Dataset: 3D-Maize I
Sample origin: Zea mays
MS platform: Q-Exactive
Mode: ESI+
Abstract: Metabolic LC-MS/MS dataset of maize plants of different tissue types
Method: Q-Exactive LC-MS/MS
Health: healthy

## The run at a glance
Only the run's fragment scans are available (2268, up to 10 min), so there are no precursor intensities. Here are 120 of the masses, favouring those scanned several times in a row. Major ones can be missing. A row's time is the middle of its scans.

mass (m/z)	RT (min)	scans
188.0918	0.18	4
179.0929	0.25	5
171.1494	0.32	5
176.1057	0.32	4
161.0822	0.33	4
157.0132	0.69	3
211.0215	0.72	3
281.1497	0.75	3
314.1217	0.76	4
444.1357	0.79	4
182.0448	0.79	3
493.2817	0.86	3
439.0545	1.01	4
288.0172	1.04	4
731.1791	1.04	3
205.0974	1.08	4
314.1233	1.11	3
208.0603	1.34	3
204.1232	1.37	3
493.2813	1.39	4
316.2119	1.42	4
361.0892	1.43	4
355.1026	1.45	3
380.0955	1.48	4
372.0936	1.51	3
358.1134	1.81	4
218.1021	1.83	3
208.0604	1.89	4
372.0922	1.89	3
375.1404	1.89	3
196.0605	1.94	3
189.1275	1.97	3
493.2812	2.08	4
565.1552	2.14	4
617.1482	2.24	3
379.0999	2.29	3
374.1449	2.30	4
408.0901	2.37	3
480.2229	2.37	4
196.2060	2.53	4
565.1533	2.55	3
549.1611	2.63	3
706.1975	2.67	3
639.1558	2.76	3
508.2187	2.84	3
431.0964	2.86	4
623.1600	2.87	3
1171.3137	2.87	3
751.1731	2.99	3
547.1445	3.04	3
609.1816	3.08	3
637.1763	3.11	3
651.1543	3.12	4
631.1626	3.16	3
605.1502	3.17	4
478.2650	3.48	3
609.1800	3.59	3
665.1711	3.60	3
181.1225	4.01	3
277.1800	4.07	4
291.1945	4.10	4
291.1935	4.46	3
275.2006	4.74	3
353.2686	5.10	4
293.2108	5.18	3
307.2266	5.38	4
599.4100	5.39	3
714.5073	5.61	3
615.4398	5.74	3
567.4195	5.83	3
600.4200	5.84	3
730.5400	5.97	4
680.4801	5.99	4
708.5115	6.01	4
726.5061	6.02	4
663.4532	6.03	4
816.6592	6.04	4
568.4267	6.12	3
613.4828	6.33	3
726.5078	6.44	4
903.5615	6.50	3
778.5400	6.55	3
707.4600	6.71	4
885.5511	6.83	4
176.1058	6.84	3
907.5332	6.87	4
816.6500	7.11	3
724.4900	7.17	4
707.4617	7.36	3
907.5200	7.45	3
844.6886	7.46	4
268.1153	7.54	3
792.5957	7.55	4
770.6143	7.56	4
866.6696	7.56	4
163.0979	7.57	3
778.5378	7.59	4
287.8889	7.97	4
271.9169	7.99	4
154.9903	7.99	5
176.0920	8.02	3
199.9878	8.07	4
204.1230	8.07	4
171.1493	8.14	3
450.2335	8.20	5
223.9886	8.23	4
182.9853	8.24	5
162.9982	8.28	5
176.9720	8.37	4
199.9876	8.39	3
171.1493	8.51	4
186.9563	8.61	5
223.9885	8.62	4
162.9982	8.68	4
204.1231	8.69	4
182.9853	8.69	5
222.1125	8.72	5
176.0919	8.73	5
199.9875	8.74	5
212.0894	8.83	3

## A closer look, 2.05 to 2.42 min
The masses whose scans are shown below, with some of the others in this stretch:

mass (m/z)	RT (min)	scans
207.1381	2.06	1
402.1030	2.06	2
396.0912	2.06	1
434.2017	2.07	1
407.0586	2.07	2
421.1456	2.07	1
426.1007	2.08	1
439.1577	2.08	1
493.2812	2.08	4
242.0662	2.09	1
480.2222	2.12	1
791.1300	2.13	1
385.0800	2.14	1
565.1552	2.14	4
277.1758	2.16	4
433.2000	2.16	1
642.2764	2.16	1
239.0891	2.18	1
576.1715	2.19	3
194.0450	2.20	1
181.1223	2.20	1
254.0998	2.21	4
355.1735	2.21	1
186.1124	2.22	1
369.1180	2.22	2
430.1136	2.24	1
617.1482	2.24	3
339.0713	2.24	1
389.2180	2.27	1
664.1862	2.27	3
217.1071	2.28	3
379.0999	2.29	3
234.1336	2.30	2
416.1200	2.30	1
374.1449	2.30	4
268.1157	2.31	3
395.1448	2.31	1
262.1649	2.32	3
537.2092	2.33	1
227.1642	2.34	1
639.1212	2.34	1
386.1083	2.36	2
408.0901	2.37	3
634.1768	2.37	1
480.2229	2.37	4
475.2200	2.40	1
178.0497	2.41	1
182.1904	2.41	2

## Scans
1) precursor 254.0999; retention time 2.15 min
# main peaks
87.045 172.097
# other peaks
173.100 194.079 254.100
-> [M+Na]+ of C10H17NO5; best candidate, uncertain: 2-[acetyl(2-acetyloxyethyl)amino]ethyl acetate, CC(=O)OCCN(CCOC(C)=O)C(C)=O. Class: Carboxylic acids and derivatives.
Annotated peaks:
- m/z 87.045 C4H7O2+
- m/z 172.097 C8H14NO3+ (loss of C2H3NaO2)
- m/z 194.079 C8H13NNaO3+ (loss of C2H4O2)
- m/z 254.100 C10H17NNaO5+ precursor
Possible structures for C10H17NO5 [M+Na]+ (probability):
- 2-[acetyl(2-acetyloxyethyl)amino]ethyl acetate, CC(=O)OCCN(CCOC(C)=O)C(C)=O (0.65)
- none of these (0.35)

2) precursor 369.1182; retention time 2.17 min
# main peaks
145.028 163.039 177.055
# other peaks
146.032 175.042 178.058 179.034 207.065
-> [M+H]+ of C17H20O9; best candidate, uncertain: 3-O-Feruloylquinic acid, COc1cc(C=CC(=O)OC2CC(O)(C(=O)O)CC(O)C2O)ccc1O. Class: Organooxygen compounds.
Annotated peaks:
- m/z 145.028 C9H5O2+
- m/z 163.039 C9H7O3+
- m/z 177.055 C10H9O3+
- m/z 179.034 C9H7O4+
- m/z 207.065 C11H11O4+
Possible structures for C17H20O9 [M+H]+ (probability):
- 3-O-Feruloylquinic acid, COc1cc(C=CC(=O)OC2CC(O)(C(=O)O)CC(O)C2O)ccc1O (0.68)
- COc1ccc(C=CC(=O)OC2CC(O)(C(=O)O)CC(O)C2O)cc1O (0.08)
- 4-Feruloylquinic acid, COc1cc(C=CC(=O)OC2C(O)CC(O)(C(=O)O)CC2O)ccc1O (0.04)
- none of these (0.20)

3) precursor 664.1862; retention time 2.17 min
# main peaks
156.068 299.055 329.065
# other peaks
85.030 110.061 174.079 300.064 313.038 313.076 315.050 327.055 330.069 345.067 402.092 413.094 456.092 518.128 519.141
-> C30H34NO16+; most likely C30H33NO16 as [M+H]+. No structure assigned.
Annotated peaks:
- m/z 299.055 C16H11O6+
- m/z 313.076 C10H17O11+
- m/z 315.050 C16H11O7+
- m/z 327.055 C10H15O12+
- m/z 329.065 C17H13O7+
- m/z 345.067 C10H17O13+
- m/z 413.094 C14H21O14+
- m/z 456.092 C22H18NO10+
- m/z 518.128 C21H26O15+•

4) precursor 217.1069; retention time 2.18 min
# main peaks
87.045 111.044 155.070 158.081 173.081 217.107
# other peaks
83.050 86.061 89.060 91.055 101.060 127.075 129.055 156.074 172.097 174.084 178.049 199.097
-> [M+H]+ of C10H16O5; a weak lead is Lactone G (AA-DEG), O=C1CCCCC(=O)OCCOCCO1 or something close to it.
Annotated peaks:
- m/z 83.050 C5H7O+
- m/z 87.045 C4H7O2+
- m/z 89.060 C4H9O2+
- m/z 91.055 C7H7+
- m/z 101.060 C5H9O2+
- m/z 111.044 C6H7O2+
- m/z 127.075 C7H11O2+ (loss of C3H6O3)
- m/z 129.055 C6H9O3+ (loss of C4H8O2)
- m/z 155.070 C8H11O3+ (loss of C2H6O2)
- m/z 173.081 C8H13O4+ (loss of C2H4O)
- m/z 199.097 C10H15O4+ (loss of H2O)
- m/z 217.107 C10H17O5+ precursor
Possible structures for C10H16O5 [M+H]+ (probability):
- Lactone G (AA-DEG), O=C1CCCCC(=O)OCCOCCO1 (0.31)
- none of these (0.69)

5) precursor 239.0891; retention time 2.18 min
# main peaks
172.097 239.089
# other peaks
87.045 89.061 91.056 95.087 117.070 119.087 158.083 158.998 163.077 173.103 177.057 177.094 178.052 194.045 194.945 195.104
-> Ion formula C10H16NaO5+; adduct and structure open. Another ion of the same compound would help confirm this.

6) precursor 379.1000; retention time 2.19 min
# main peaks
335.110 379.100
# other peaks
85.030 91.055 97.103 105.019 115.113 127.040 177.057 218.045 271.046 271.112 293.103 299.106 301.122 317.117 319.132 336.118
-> Tentative composition C16H20NaO9+.

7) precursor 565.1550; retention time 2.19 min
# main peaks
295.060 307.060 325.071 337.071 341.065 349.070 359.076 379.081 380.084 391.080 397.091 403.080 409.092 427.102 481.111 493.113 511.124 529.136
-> Ion formula C26H29O14+; adduct and structure open. Class: Flavonoids.
Annotated peaks:
- m/z 295.060 C17H11O5+
- m/z 307.060 C18H11O5+
- m/z 325.071 C18H13O6+
- m/z 337.071 C19H13O6+
- m/z 359.076 C18H15O8+
- m/z 397.091 C21H17O8+
- m/z 427.102 C22H19O9+
- m/z 493.113 C26H21O10+
- m/z 511.124 C26H23O11+ (loss of 3 H2O)
- m/z 529.136 C26H25O12+ (loss of 2 H2O)

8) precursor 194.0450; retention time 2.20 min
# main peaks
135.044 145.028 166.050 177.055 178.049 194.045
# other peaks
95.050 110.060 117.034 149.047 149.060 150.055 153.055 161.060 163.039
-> Ion formula C9H8NO4+; adduct and structure open.

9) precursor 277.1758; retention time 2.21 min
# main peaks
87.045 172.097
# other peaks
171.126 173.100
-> Tentative composition C12H25N2O5+.
Annotated peaks:
- m/z 87.045 C4H7O2+
- m/z 172.097 C8H14NO3+

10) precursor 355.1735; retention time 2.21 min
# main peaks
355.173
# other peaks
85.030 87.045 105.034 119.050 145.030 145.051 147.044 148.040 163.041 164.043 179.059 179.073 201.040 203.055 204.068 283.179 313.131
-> C16H28NaO7+; most likely C16H28O7 as [M+Na]+. No structure assigned.

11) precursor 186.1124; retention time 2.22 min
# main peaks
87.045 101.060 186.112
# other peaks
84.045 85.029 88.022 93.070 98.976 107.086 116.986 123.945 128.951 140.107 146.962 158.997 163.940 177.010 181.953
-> Tentative composition C9H16NO3+.
Annotated peaks:
- m/z 84.045 C4H6NO+
- m/z 85.029 C4H5O2+
- m/z 87.045 C4H7O2+ (loss of C5H9NO)
- m/z 93.070 C7H9+ (loss of C2H7NO3)
- m/z 101.060 C5H9O2+ (loss of C4H7NO)
- m/z 107.086 C8H11+ (loss of CH5NO3)
- m/z 140.107 C8H14NO+ (loss of CH2O2)
- m/z 186.112 C9H16NO3+ precursor

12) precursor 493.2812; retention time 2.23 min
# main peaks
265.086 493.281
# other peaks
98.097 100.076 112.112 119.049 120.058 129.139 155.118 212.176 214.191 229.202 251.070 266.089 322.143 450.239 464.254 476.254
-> [M+H]+ of C28H36N4O4; a weak lead is O=C1C2c3cc(ccc3OC2c2ccc(O)cc2)C2CC(O)=NCCCN1CCCCNCCCN2 or something close to it. Class: 2-arylbenzofuran flavonoids.
Annotated peaks:
- m/z 98.097 C6H12N+
- m/z 100.076 C5H10NO+
- m/z 112.112 C7H14N+
- m/z 119.049 C8H7O+
- m/z 120.058 C8H8O+•
- m/z 129.139 C7H17N2+
- m/z 155.118 C8H15N2O+
- m/z 212.176 C11H22N3O+
- m/z 214.191 C11H24N3O+
- m/z 229.202 C11H25N4O+
- m/z 251.070 C16H11O3+
- m/z 265.086 C17H13O3+
- m/z 450.239 C26H32N3O4+ (loss of C2H5N)
- m/z 464.254 C27H34N3O4+ (loss of CH3N)
- m/z 476.254 C28H34N3O4+ (loss of NH3)
- m/z 493.281 C28H37N4O4+ precursor
Possible structures for C28H36N4O4 [M+H]+ (probability):
- O=C1C2c3cc(ccc3OC2c2ccc(O)cc2)C2CC(O)=NCCCN1CCCCNCCCN2 (0.35)
- O=C1CC2NCCCNCCCCN(CCCN1)C(=O)C=Cc1ccc(O)c(c1)Oc1ccc2cc1 (0.12)
- O=C1CC2NCCCNCCCCN(CCCN1)C(=O)C1c3c(cccc32)OC1c1ccc(O)cc1 (0.11)
- O=C1CC2NCCCCNCCCN(CCCN1)C(=O)C1c3cc2ccc3OC1c1ccc(O)cc1 (0.06)
- none of these (0.36)

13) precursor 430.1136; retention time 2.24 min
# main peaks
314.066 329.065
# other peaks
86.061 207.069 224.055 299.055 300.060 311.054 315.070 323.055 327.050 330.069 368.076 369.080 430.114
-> C21H20NO9+; most likely C21H19NO9 as [M+H]+. No structure assigned.
Annotated peaks:
- m/z 86.061 C4H8NO+
- m/z 224.055 C10H10NO5+
- m/z 299.055 C16H11O6+
- m/z 314.066 C16H12NO6+
- m/z 323.055 C18H11O6+
- m/z 327.050 C17H11O7+
- m/z 329.065 C17H13O7+
- m/z 368.076 C19H14NO7+ (loss of C2H6O2)
- m/z 430.114 C21H20NO9+ precursor

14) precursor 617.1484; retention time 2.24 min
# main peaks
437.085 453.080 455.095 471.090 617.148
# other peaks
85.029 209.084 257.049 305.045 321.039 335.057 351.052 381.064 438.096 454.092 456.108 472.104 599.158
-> Likely 2''-O-rhamnosylisoorietin, CC1OC(OC2C(c3c(O)cc4oc(-c5ccc(O)c(O)c5)cc(=O)c4c3O)OC(CO)C(O)C2O)C(O)C(O)C1O or a close isomer (C27H30O15, [M+Na]+).
Annotated peaks:
- m/z 85.029 C4H5O2+
- m/z 335.057 C19H11O6+
- m/z 351.052 C19H11O7+
- m/z 381.064 C11H18NaO13+
- m/z 437.085 C21H18NaO9+
- m/z 453.080 C21H18NaO10+
- m/z 455.095 C21H20NaO10+
- m/z 471.090 C21H20NaO11+
- m/z 617.148 C27H30NaO15+ precursor

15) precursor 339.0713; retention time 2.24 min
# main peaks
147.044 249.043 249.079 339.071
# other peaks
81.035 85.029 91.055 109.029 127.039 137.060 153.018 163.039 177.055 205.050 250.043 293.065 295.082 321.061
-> C15H15O9+; most likely C15H14O9 as [M+H]+. No structure assigned.
Annotated peaks:
- m/z 85.029 C4H5O2+
- m/z 91.055 C7H7+
- m/z 109.029 C6H5O2+
- m/z 127.039 C6H7O3+
- m/z 137.060 C8H9O2+
- m/z 147.044 C9H7O2+
- m/z 153.018 C7H5O4+
- m/z 163.039 C9H7O3+
- m/z 177.055 C10H9O3+
- m/z 205.050 C11H9O4+
- m/z 293.065 C14H13O7+ (loss of CH2O2)
- m/z 295.082 C14H15O7+ (loss of CO2)
- m/z 321.061 C15H13O8+ (loss of H2O)
- m/z 339.071 C15H15O9+ precursor

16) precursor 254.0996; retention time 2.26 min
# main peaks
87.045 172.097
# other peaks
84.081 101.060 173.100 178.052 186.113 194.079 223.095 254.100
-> [M+Na]+ of C10H17NO5; best candidate, uncertain: 2-[acetyl(2-acetyloxyethyl)amino]ethyl acetate, CC(=O)OCCN(CCOC(C)=O)C(C)=O. Class: Carboxylic acids and derivatives.
Annotated peaks:
- m/z 84.081 C5H10N+
- m/z 87.045 C4H7O2+
- m/z 101.060 C5H9O2+
- m/z 172.097 C8H14NO3+ (loss of C2H3NaO2)
- m/z 186.113 C9H16NO3+ (loss of CHNaO2)
- m/z 194.079 C8H13NNaO3+ (loss of C2H4O2)
- m/z 254.100 C10H17NNaO5+ precursor
Possible structures for C10H17NO5 [M+Na]+ (probability):
- 2-[acetyl(2-acetyloxyethyl)amino]ethyl acetate, CC(=O)OCCN(CCOC(C)=O)C(C)=O (0.63)
- none of these (0.37)

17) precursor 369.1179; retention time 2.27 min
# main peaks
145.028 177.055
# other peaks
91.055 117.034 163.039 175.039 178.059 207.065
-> [M+H]+ of C17H20O9; best candidate, uncertain: 3-O-Feruloylquinic acid, COc1cc(C=CC(=O)OC2CC(O)(C(=O)O)CC(O)C2O)ccc1O. Class: Organooxygen compounds.
Annotated peaks:
- m/z 91.055 C7H7+
- m/z 117.034 C8H5O+
- m/z 145.028 C9H5O2+
- m/z 163.039 C9H7O3+
- m/z 175.039 C10H7O3+
- m/z 177.055 C10H9O3+
- m/z 207.065 C11H11O4+
Possible structures for C17H20O9 [M+H]+ (probability):
- 3-O-Feruloylquinic acid, COc1cc(C=CC(=O)OC2CC(O)(C(=O)O)CC(O)C2O)ccc1O (0.66)
- COc1ccc(C=CC(=O)OC2CC(O)(C(=O)O)CC(O)C2O)cc1O (0.08)
- 4-Feruloylquinic acid, COc1cc(C=CC(=O)OC2C(O)CC(O)(C(=O)O)CC2O)ccc1O (0.04)
- none of these (0.22)

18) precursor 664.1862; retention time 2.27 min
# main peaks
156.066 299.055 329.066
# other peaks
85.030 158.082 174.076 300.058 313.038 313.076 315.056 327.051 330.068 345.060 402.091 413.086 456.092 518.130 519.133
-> C30H34NO16+; most likely C30H33NO16 as [M+H]+. No structure assigned.
Annotated peaks:
- m/z 156.066 C7H10NO3+
- m/z 158.082 C7H12NO3+
- m/z 174.076 C7H12NO4+
- m/z 299.055 C16H11O6+
- m/z 315.056 C9H15O12+
- m/z 327.051 C17H11O7+
- m/z 329.066 C17H13O7+
- m/z 345.060 C17H13O8+
- m/z 402.091 C12H20NO14+
- m/z 413.086 C21H17O9+
- m/z 518.130 C24H24NO12+

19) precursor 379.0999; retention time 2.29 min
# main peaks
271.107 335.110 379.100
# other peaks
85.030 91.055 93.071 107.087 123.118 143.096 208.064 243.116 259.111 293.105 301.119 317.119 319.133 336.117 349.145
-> Ion formula C16H20NaO9+; adduct and structure open. A better scan would help confirm this.

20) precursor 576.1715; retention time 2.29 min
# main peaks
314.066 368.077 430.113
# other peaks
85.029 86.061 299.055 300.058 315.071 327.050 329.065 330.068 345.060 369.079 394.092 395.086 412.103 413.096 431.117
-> Tentative composition C27H30NO13+. Another ion of the same compound would help confirm this.
Annotated peaks:
- m/z 85.029 C4H5O2+
- m/z 86.061 C4H8NO+
- m/z 299.055 C16H11O6+
- m/z 314.066 C16H12NO6+
- m/z 327.050 C17H11O7+
- m/z 329.065 C17H13O7+
- m/z 345.060 C17H13O8+
- m/z 368.077 C19H14NO7+
- m/z 394.092 C21H16NO7+
- m/z 412.103 C21H18NO8+
- m/z 430.113 C21H20NO9+

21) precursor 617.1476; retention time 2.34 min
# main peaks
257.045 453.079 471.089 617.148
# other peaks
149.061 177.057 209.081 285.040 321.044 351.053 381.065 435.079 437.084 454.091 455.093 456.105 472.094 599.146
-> Likely 2''-O-rhamnosylisoorietin, CC1OC(OC2C(c3c(O)cc4oc(-c5ccc(O)c(O)c5)cc(=O)c4c3O)OC(CO)C(O)C2O)C(O)C(O)C1O or a close isomer (C27H30O15, [M+Na]+).
Annotated peaks:
- m/z 149.061 C9H9O2+
- m/z 209.081 C11H13O4+
- m/z 257.045 C14H9O5+
- m/z 285.040 C15H9O6+
- m/z 321.044 C9H14NaO11+
- m/z 351.053 C10H16NaO12+
- m/z 381.065 C11H18NaO13+
- m/z 435.079 C16H19O14+
- m/z 437.084 C21H18NaO9+
- m/z 453.079 C21H18NaO10+
- m/z 471.089 C21H20NaO11+
- m/z 617.148 C27H30NaO15+ precursor

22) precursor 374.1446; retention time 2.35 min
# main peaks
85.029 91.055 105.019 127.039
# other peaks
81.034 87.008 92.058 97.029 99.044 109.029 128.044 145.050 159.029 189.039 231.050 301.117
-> [M+NH4]+ of C16H20O9; a weak lead is O=C(O)CC(=O)OCC1OC(OCc2ccccc2)C(O)C(O)C1O or something close to it. Class: Organooxygen compounds.
Annotated peaks:
- m/z 81.034 C5H5O+
- m/z 85.029 C4H5O2+
- m/z 87.008 C3H3O3+
- m/z 91.055 C7H7+
- m/z 97.029 C5H5O2+
- m/z 99.044 C5H7O2+
- m/z 105.019 C3H5O4+
- m/z 109.029 C6H5O2+
- m/z 127.039 C6H7O3+
- m/z 145.050 C6H9O4+
- m/z 159.029 C6H7O5+
- m/z 189.039 C7H9O6+
- m/z 231.050 C9H11O7+

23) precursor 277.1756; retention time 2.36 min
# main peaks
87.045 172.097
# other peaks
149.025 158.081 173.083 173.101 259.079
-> Tentative composition C12H25N2O5+.
Annotated peaks:
- m/z 87.045 C4H7O2+
- m/z 158.081 C7H12NO3+
- m/z 172.097 C8H14NO3+

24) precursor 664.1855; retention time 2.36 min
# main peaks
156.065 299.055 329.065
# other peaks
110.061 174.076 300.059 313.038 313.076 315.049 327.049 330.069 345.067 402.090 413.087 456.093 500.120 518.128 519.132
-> C30H34NO16+; most likely C30H33NO16 as [M+H]+. No structure assigned.
Annotated peaks:
- m/z 110.061 C6H8NO+
- m/z 156.065 C7H10NO3+
- m/z 174.076 C7H12NO4+
- m/z 299.055 C16H11O6+
- m/z 313.076 C10H17O11+
- m/z 315.049 C16H11O7+
- m/z 327.049 C17H11O7+
- m/z 329.065 C17H13O7+
- m/z 345.067 C10H17O13+
- m/z 402.090 C12H20NO14+
- m/z 413.087 C21H17O9+
- m/z 456.093 C22H18NO10+
- m/z 500.120 C24H22NO11+

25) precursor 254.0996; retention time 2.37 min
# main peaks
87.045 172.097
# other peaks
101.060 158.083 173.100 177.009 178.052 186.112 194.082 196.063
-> [M+Na]+ of C10H17NO5; best candidate, uncertain: 2-[acetyl(2-acetyloxyethyl)amino]ethyl acetate, CC(=O)OCCN(CCOC(C)=O)C(C)=O.
Annotated peaks:
- m/z 87.045 C4H7O2+
- m/z 101.060 C5H9O2+
- m/z 172.097 C8H14NO3+ (loss of C2H3NaO2)
- m/z 186.112 C9H16NO3+ (loss of CHNaO2)
- m/z 194.082 C10H12NO3+
Possible structures for C10H17NO5 [M+Na]+ (probability):
- 2-[acetyl(2-acetyloxyethyl)amino]ethyl acetate, CC(=O)OCCN(CCOC(C)=O)C(C)=O (0.63)
- none of these (0.37)

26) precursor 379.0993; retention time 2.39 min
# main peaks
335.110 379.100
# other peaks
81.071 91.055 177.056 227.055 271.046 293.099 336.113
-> Comes out with scan 22, and together they fit one molecule, C16H20O9, as [M+NH4]+ there and [M+Na]+ here. [M+Na]+ of C16H20O9; a weak lead is O=C(O)CC(=O)OCC1OC(OCc2ccccc2)C(O)C(O)C1O or something close to it.
Annotated peaks:
- m/z 81.071 C6H9+
- m/z 91.055 C7H7+
- m/z 227.055 C10H11O6+
- m/z 271.046 C11H11O8+
- m/z 335.110 C15H20NaO7+ (loss of CO2)
- m/z 379.100 C16H20NaO9+ precursor

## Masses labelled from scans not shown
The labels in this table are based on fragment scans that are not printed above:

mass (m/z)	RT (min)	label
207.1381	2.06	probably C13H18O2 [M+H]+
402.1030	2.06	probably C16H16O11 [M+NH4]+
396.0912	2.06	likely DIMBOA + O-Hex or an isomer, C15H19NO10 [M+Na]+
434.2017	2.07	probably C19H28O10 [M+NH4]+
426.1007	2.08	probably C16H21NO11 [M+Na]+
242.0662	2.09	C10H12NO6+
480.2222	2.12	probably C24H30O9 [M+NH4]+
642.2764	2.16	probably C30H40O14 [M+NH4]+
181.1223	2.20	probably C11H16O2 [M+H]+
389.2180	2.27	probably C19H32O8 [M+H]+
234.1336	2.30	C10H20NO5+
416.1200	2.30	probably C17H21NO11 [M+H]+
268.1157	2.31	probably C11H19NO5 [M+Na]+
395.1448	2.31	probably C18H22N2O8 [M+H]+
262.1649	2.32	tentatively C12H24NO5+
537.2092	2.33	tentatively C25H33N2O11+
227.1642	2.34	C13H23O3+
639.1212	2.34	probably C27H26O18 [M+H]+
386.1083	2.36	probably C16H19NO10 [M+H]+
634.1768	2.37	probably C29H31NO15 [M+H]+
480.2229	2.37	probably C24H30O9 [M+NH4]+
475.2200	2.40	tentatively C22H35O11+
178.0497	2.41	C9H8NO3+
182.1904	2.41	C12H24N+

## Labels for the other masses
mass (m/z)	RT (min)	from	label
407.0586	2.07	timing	probably [M+Na]+ of the molecule that gives 402.1030 (C16H16O11)
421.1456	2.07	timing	probably [M+NH4]+ of the molecule that gives 426.1007 (C16H21NO11)
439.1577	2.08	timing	probably [M+Na]+ of the molecule that gives 434.2017 (C19H28O10)
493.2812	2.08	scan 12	tentatively O=C1C2c3cc(ccc3OC2c2ccc(O)cc2)C2CC(O)=NCCCN1CCCCNCCCN2 or an isomer, C28H36N4O4 [M+H]+
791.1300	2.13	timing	probably [2M+Na]+ of the molecule that gives 402.1030 (C16H16O11)
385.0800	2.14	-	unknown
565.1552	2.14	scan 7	C26H29O14+
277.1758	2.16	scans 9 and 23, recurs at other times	tentatively C12H25N2O5+ (perhaps background, or a peak's tail)
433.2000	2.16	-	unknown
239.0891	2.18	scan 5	probably C10H16NaO5+
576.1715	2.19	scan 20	tentatively C27H30NO13+
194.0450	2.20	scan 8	probably C9H8NO4+
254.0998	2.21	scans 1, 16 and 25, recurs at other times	tentatively 2-[acetyl(2-acetyloxyethyl)amino]ethyl acetate, C10H17NO5 [M+Na]+, usually a lab contaminant (perhaps background, or a peak's tail)
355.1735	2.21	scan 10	probably C16H28O7 [M+Na]+
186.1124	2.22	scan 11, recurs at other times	tentatively C9H16NO3+ (perhaps background, or a peak's tail)
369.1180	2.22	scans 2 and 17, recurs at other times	tentatively 3-O-Feruloylquinic acid, C17H20O9 [M+H]+ (perhaps background, or a peak's tail)
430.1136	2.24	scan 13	probably C21H19NO9 [M+H]+
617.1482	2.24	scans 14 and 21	likely 2''-O-rhamnosylisoorietin or an isomer, C27H30O15 [M+Na]+
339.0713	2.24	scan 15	probably C15H14O9 [M+H]+
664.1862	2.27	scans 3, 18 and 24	probably C30H33NO16 [M+H]+
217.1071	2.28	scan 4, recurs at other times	tentatively Lactone G (AA-DEG) or an isomer, C10H16O5 [M+H]+, usually a lab contaminant (perhaps background, or a peak's tail)
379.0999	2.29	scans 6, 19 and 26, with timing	probably [M+Na]+ of the molecule that gives 374.1449 (tentatively O=C(O)CC(=O)OCC1OC(OCc2ccccc2)C(O)C(O)C1O or an isomer)
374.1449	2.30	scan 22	tentatively O=C(O)CC(=O)OCC1OC(OCc2ccccc2)C(O)C(O)C1O or an isomer, C16H20O9 [M+NH4]+
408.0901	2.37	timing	probably [M+Na]+ of the molecule that gives 386.1083 (C16H19NO10)

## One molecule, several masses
- At 2.06 min, 3 masses probably come from one molecule, C16H16O11: 402.1030 [M+NH4]+, 407.0586 [M+Na]+ and 791.1300 [2M+Na]+.
- At 2.07 min, 2 masses probably come from one molecule, C19H28O10: 434.2017 [M+NH4]+ and 439.1577 [M+Na]+.
- At 2.08 min, 2 masses probably come from one molecule, C16H21NO11: 426.1007 [M+Na]+ and 421.1456 [M+NH4]+.
- At 2.30 min, 2 masses probably come from one molecule, tentatively O=C(O)CC(=O)OCC1OC(OCc2ccccc2)C(O)C(O)C1O or an isomer (C16H20O9): 374.1449 [M+NH4]+ and 379.0999 [M+Na]+.
- At 2.36 min, 2 masses probably come from one molecule, C16H19NO10: 386.1083 [M+H]+ and 408.0901 [M+Na]+.